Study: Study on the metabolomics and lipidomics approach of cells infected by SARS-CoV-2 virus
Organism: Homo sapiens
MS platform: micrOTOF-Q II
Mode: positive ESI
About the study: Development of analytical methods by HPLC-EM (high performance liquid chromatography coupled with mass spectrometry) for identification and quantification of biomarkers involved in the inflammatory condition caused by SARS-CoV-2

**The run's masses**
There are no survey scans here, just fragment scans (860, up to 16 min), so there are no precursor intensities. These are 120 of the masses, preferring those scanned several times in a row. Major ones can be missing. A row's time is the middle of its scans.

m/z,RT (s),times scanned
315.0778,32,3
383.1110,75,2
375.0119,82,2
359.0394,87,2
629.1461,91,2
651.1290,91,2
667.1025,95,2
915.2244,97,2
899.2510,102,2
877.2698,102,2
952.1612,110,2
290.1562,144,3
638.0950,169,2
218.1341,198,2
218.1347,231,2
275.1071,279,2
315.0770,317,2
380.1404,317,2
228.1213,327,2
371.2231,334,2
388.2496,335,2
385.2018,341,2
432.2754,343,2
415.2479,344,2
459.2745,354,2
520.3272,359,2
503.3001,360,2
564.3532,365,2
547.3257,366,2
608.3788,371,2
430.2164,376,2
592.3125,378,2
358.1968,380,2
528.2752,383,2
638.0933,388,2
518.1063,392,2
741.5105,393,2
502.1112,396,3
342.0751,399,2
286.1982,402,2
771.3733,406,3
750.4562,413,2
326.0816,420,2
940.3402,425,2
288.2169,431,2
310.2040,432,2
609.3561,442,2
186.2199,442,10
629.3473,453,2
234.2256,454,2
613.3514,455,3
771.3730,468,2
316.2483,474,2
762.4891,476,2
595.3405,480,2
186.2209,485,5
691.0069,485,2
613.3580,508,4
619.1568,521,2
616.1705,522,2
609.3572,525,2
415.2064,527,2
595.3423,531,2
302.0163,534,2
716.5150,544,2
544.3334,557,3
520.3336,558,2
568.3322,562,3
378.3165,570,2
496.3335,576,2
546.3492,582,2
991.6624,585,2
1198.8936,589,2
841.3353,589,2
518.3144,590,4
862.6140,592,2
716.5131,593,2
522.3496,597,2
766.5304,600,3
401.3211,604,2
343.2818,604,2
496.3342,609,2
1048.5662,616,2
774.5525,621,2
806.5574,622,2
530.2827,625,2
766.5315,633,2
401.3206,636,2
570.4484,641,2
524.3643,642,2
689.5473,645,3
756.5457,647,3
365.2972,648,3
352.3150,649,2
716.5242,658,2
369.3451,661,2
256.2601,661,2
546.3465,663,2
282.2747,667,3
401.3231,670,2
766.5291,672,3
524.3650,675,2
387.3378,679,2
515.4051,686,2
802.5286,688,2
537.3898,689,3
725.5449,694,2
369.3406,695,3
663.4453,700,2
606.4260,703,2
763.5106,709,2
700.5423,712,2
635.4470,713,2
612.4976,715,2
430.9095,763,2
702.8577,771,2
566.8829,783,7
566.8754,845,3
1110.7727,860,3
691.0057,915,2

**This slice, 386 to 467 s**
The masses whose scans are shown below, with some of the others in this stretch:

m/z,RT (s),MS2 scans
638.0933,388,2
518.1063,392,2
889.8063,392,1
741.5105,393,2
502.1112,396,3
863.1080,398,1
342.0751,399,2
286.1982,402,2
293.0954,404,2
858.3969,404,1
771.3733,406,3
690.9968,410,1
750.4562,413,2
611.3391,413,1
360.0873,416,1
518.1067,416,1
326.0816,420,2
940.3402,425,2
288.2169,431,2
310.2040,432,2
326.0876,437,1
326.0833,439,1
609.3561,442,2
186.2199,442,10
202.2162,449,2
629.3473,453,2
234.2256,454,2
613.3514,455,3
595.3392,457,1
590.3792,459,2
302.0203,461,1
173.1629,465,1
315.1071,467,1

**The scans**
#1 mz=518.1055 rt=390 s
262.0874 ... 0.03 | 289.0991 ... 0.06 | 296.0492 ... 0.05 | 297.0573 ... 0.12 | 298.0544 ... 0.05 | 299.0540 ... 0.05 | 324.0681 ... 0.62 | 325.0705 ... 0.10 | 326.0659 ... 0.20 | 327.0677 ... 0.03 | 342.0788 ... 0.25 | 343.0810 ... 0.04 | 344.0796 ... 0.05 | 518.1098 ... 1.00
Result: Tentatively 1-hydroxymidazolam beta-glucuronide, O=C(O)C1OC(OCc2ncc3n2-c2ccc(Cl)cc2C(c2ccccc2F)=NC3)C(O)C(O)C1O or a related isomer (C24H21ClFN3O7, [M+H]+). Class: Benzodiazepines.
Peaks:
  m/z 518.1098 C24H22ClFN3O7+ (precursor)
  m/z 342.0788 C18H14ClFN3O+
  m/z 324.0681 C18H12ClFN3+
  m/z 297.0573 C17H11ClFN2+
  m/z 296.0492 C11H10N3O7+
  m/z 262.0874 C14H13FNO3+

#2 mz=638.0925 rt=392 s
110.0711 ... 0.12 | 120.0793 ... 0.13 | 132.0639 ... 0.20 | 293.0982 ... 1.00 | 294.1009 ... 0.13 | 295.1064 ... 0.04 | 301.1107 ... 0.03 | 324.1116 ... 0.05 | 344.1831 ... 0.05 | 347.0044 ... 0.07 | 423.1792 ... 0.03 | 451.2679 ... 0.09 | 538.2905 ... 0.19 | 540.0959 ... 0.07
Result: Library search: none. No confident formula. By mass alone: 132.0639 C5H10NO3+, 120.0793 C8H10N+.

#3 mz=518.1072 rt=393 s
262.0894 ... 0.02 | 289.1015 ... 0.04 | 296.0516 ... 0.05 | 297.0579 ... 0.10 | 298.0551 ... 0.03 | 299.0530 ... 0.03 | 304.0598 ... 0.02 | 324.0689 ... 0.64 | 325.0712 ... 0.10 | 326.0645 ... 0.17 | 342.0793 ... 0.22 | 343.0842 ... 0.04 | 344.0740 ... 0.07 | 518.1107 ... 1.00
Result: Tentatively 1-hydroxymidazolam beta-glucuronide, O=C(O)C1OC(OCc2ncc3n2-c2ccc(Cl)cc2C(c2ccccc2F)=NC3)C(O)C(O)C1O or a related isomer (C24H21ClFN3O7, [M+H]+). Class: Benzodiazepines.
Peaks:
  m/z 518.1107 C24H22ClFN3O7+ (precursor)
  m/z 344.0740 C17H14NO7+
  m/z 342.0793 C18H14ClFN3O+
  m/z 324.0689 C18H12ClFN3+
  m/z 297.0579 C17H11ClFN2+

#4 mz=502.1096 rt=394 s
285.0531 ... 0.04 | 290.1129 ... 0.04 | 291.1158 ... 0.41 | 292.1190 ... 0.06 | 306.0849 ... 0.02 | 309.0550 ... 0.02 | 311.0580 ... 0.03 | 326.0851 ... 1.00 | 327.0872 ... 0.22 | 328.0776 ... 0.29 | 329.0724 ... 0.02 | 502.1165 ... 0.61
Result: [M+H]+ of C24H21ClFN3O6; best candidate, uncertain: Cc1n2c(c[n+]1C1OC(C(=O)[O-])C(O)C(O)C1O)CN=C(c1ccccc1F)c1cc(Cl)ccc1-2. Class: Benzodiazepines.
Ranked candidates for C24H21ClFN3O6 [M+H]+:
  Cc1n2c(c[n+]1C1OC(C(=O)[O-])C(O)C(O)C1O)CN=C(c1ccccc1F)c1cc(Cl)ccc1-2: 0.68
  something else: 0.32
Peaks:
  m/z 502.1165 C24H22ClFN3O6+ (precursor)
  m/z 328.0776 C17H14NO6+

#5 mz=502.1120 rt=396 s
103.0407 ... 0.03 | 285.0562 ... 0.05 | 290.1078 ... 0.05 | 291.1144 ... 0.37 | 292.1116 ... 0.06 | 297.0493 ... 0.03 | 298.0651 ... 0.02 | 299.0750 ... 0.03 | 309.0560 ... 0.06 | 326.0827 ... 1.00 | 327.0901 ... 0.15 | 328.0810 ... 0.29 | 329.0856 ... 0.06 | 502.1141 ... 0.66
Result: [M+H]+ of C24H21ClFN3O6; best candidate, uncertain: Cc1n2c(c[n+]1C1OC(C(=O)[O-])C(O)C(O)C1O)CN=C(c1ccccc1F)c1cc(Cl)ccc1-2. Class: Benzodiazepines.
Ranked candidates for C24H21ClFN3O6 [M+H]+:
  Cc1n2c(c[n+]1C1OC(C(=O)[O-])C(O)C(O)C1O)CN=C(c1ccccc1F)c1cc(Cl)ccc1-2: 0.68
  something else: 0.32
Peaks:
  m/z 502.1141 C24H22ClFN3O6+ (precursor)
  m/z 326.0827 C18H14ClFN3+
  m/z 309.0560 C18H11ClFN2+
  m/z 285.0562 C16H11ClFN2+

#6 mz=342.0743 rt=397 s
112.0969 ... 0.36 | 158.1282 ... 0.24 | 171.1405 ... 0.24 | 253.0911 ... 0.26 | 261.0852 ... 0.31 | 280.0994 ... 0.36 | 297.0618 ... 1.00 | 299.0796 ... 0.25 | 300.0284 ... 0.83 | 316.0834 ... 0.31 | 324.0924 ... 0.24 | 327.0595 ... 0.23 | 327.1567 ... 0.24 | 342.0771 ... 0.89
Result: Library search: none. No confident formula. Losses from the precursor: C3H6 to 300.0284.

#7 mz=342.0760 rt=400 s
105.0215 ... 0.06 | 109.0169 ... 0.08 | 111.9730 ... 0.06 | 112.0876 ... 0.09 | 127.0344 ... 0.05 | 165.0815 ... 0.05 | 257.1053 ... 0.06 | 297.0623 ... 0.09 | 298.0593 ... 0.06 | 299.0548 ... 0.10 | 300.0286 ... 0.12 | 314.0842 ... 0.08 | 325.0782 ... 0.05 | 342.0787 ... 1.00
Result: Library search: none. No confident formula. Losses from the precursor: C3H6 to 300.0286.

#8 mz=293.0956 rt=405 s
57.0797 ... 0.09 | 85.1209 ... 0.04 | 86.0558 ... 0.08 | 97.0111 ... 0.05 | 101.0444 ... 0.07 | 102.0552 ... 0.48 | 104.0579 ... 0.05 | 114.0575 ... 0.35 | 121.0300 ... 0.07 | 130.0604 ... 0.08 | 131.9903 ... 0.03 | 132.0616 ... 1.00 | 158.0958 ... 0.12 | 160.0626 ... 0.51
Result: Tentative composition C10H17N2O8+. A better scan would help confirm this.

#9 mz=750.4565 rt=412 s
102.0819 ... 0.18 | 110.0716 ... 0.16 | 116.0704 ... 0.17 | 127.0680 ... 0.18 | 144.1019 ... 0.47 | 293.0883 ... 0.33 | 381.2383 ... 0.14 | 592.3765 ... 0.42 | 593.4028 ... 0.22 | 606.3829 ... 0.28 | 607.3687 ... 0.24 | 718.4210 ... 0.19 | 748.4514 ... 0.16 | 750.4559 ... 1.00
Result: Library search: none. No confident formula. By mass alone: 144.1019 C7H14NO2+, 116.0704 C5H10NO2+.

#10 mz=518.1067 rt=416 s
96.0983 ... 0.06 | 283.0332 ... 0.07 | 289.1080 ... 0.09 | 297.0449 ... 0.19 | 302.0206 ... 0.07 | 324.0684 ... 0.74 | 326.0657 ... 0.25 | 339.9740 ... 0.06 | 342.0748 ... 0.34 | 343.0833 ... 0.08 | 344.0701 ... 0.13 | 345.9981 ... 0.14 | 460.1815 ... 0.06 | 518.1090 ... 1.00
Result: Tentative composition C24H22ClFN3O7+.
Ranked candidates for C24H21ClFN3O7 [M+H]+:
  1-hydroxymidazolam beta-glucuronide, O=C(O)C1OC(OCc2ncc3n2-c2ccc(Cl)cc2C(c2ccccc2F)=NC3)C(O)C(O)C1O: 0.38
  4-hydroxymidazolam beta-glucuronide, Cc1ncc2n1-c1ccc(Cl)cc1C(c1ccccc1F)=NC2OC1OC(C(=O)O)C(O)C(O)C1O: 0.09
  O=C(O)C1OC(OCc2cnc3n2-c2ccc(Cl)cc2C(c2ccccc2F)=NC3)C(O)C(O)C1O: 0.04
  something else: 0.49
Peaks:
  m/z 518.1090 C24H22ClFN3O7+ (precursor)
  m/z 344.0701 C21H11FNO3+
  m/z 324.0684 C18H12ClFN3+

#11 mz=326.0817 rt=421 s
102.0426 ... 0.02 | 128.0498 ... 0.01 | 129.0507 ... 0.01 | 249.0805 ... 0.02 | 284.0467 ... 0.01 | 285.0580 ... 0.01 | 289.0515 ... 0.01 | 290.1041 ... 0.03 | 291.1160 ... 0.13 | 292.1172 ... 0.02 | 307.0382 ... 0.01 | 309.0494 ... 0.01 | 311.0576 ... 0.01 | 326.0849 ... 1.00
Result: [M+H]+ of C18H13ClFN3; probably Midazolam, Cc1ncc2n1-c1ccc(Cl)cc1C(c1ccccc1F)=NC2 or a near isomer. A better scan would help confirm this.
Ranked candidates for C18H13ClFN3 [M+H]+:
  Midazolam, Cc1ncc2n1-c1ccc(Cl)cc1C(c1ccccc1F)=NC2: 0.44
  something else: 0.56
Peaks:
  m/z 326.0849 C18H14ClFN3+ (precursor)
  m/z 291.1160 C18H14FN3+•
  m/z 285.0580 C16H11ClFN2+
  m/z 249.0805 C16H10FN2+

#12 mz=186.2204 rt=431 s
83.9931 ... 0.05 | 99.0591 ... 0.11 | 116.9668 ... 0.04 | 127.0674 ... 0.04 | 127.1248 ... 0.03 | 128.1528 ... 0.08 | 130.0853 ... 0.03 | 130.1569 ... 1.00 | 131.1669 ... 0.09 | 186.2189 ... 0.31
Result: The ion is C12H28N+. A better scan would help confirm this. Some main peaks are unassigned, so the spectrum may be mixed.

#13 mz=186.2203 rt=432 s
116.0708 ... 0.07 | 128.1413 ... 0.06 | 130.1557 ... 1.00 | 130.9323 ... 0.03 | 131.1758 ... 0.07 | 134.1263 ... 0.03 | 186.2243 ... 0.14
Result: The ion is C12H28N+. Some main peaks are unassigned, so the spectrum may be mixed.

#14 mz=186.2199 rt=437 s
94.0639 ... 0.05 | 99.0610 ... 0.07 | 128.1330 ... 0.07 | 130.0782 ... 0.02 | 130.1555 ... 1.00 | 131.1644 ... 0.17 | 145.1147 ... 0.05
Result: The ion is C12H28N+. A better scan would help confirm this. Some main peaks are unassigned, so the spectrum may be mixed.

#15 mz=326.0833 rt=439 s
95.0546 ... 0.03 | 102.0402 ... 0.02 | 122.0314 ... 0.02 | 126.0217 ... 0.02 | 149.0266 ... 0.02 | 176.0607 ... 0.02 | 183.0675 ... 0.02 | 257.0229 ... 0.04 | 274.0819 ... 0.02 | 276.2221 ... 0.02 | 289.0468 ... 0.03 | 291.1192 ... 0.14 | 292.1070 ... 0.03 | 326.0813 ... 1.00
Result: The ion is C18H14ClFN3+.

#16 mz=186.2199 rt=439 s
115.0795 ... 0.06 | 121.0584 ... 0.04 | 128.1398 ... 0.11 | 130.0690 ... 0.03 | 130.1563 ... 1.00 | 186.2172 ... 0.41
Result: The ion is C12H28N+. Some main peaks are unassigned, so the spectrum may be mixed.

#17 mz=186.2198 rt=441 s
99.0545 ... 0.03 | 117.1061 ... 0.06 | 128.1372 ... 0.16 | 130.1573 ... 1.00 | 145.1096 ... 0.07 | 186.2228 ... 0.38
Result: The ion is C12H28N+. Class: Organonitrogen compounds.
Peaks:
  m/z 130.1573 C8H20N+

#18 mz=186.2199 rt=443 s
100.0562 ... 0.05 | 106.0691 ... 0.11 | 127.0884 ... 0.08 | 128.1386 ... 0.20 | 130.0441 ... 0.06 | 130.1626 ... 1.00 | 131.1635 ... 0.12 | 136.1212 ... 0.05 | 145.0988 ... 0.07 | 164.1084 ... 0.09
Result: Tentative composition C12H28N+. Some main peaks are unassigned, so the spectrum may be mixed.

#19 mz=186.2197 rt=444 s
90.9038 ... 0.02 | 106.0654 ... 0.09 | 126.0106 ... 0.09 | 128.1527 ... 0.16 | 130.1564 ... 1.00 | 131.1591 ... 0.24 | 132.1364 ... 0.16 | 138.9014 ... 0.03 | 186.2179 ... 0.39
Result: The ion is C12H28N+. Some main peaks are unassigned, so the spectrum may be mixed.

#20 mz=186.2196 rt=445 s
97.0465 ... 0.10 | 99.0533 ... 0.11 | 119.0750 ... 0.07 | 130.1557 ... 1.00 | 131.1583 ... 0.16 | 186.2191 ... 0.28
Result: The ion is C12H28N+. A better scan would help confirm this. Some main peaks are unassigned, so the spectrum may be mixed.

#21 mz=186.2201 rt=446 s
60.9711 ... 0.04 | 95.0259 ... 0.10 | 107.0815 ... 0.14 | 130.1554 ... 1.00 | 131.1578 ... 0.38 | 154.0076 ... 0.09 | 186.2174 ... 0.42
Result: The ion is C12H28N+. Some main peaks are unassigned, so the spectrum may be mixed.

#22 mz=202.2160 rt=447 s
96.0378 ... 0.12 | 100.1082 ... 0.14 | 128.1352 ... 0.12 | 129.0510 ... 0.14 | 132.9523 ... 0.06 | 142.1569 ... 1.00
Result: Tentative composition C12H28NO+. A better scan would help confirm this. Some main peaks are unassigned, so the spectrum may be mixed.

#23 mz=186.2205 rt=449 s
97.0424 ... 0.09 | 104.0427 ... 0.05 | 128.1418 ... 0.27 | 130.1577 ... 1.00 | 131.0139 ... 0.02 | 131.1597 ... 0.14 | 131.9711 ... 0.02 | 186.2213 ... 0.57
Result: The ion is C12H28N+. Class: Organonitrogen compounds.
Peaks:
  m/z 186.2213 C12H28N+ (precursor)
  m/z 130.1577 C8H20N+
  m/z 128.1418 C8H18N+

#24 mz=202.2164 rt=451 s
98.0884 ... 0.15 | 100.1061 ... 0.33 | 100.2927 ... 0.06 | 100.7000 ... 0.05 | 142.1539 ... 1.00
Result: Tentative composition C12H28NO+. A better scan would help confirm this. Some main peaks are unassigned, so the spectrum may be mixed.

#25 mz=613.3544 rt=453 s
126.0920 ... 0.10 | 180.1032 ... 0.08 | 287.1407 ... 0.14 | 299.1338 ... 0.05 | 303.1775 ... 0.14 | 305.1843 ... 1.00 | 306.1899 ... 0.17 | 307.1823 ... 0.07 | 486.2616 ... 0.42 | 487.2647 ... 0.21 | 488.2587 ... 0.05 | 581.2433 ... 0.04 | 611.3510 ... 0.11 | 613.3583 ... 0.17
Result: Tentative composition C33H49N4O7+. Class: Tetrapyrroles and derivatives.
Peaks:
  m/z 488.2587 C27H38NO7+
  m/z 486.2616 C31H36NO4+
  m/z 305.1843 C17H25N2O3+
  m/z 303.1775 C15H27O6+
  m/z 299.1338 C12H19N4O5+
  m/z 287.1407 C21H19O+

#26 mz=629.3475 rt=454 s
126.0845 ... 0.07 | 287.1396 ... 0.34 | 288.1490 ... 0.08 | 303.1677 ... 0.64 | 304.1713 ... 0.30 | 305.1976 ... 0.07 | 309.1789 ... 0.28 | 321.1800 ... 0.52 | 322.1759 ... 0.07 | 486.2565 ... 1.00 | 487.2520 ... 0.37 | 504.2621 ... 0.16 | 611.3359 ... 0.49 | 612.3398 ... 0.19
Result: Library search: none. Tentative formulas, best first: C31H50N4NaO8+ 0.18. Losses from the precursor: H2O to 611.3359.

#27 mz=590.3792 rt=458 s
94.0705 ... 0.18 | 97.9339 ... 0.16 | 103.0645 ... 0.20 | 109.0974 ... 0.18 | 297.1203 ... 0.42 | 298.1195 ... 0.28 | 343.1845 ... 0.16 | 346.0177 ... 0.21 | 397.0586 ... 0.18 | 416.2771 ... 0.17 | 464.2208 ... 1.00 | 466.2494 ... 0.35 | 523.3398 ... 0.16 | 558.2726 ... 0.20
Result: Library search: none. No confident formula.

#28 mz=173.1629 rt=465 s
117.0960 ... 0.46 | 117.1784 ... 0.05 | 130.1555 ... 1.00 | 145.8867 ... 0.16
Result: Tentative composition C9H21N2O+. Some main peaks are unassigned, so the spectrum may be mixed.

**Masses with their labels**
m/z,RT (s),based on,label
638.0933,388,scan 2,no label
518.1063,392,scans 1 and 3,"tentatively 1-hydroxymidazolam beta-glucuronide or an isomer, C24H21ClFN3O7 [M+H]+"
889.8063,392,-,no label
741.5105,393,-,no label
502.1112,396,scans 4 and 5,"tentatively Cc1n2c(c[n+]1C1OC(C(=O)[O-])C(O)C(O)C1O)CN=C(c1ccccc1F)c1cc(Cl)ccc1-2, C24H21ClFN3O6 [M+H]+"
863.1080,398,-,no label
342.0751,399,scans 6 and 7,no label
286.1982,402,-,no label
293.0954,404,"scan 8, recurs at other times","tentatively C10H17N2O8+ (perhaps background, or a peak's tail)"
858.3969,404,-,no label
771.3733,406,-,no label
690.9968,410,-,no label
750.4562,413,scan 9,no label
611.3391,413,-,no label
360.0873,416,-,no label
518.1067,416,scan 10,tentatively C24H22ClFN3O7+
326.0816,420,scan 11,"likely Midazolam or an isomer, C18H13ClFN3 [M+H]+"
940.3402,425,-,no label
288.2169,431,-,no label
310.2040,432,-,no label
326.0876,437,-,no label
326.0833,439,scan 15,probably C18H14ClFN3+
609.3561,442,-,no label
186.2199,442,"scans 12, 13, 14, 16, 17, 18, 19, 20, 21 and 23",probably C12H28N+ (the spectrum may be mixed)
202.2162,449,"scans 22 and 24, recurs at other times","tentatively C12H28NO+ (the spectrum may be mixed) (perhaps background, or a peak's tail)"
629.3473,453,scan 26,no label
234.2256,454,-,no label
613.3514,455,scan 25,tentatively C33H49N4O7+
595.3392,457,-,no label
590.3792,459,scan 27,no label
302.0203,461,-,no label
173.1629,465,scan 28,tentatively C9H21N2O+ (the spectrum may be mixed)
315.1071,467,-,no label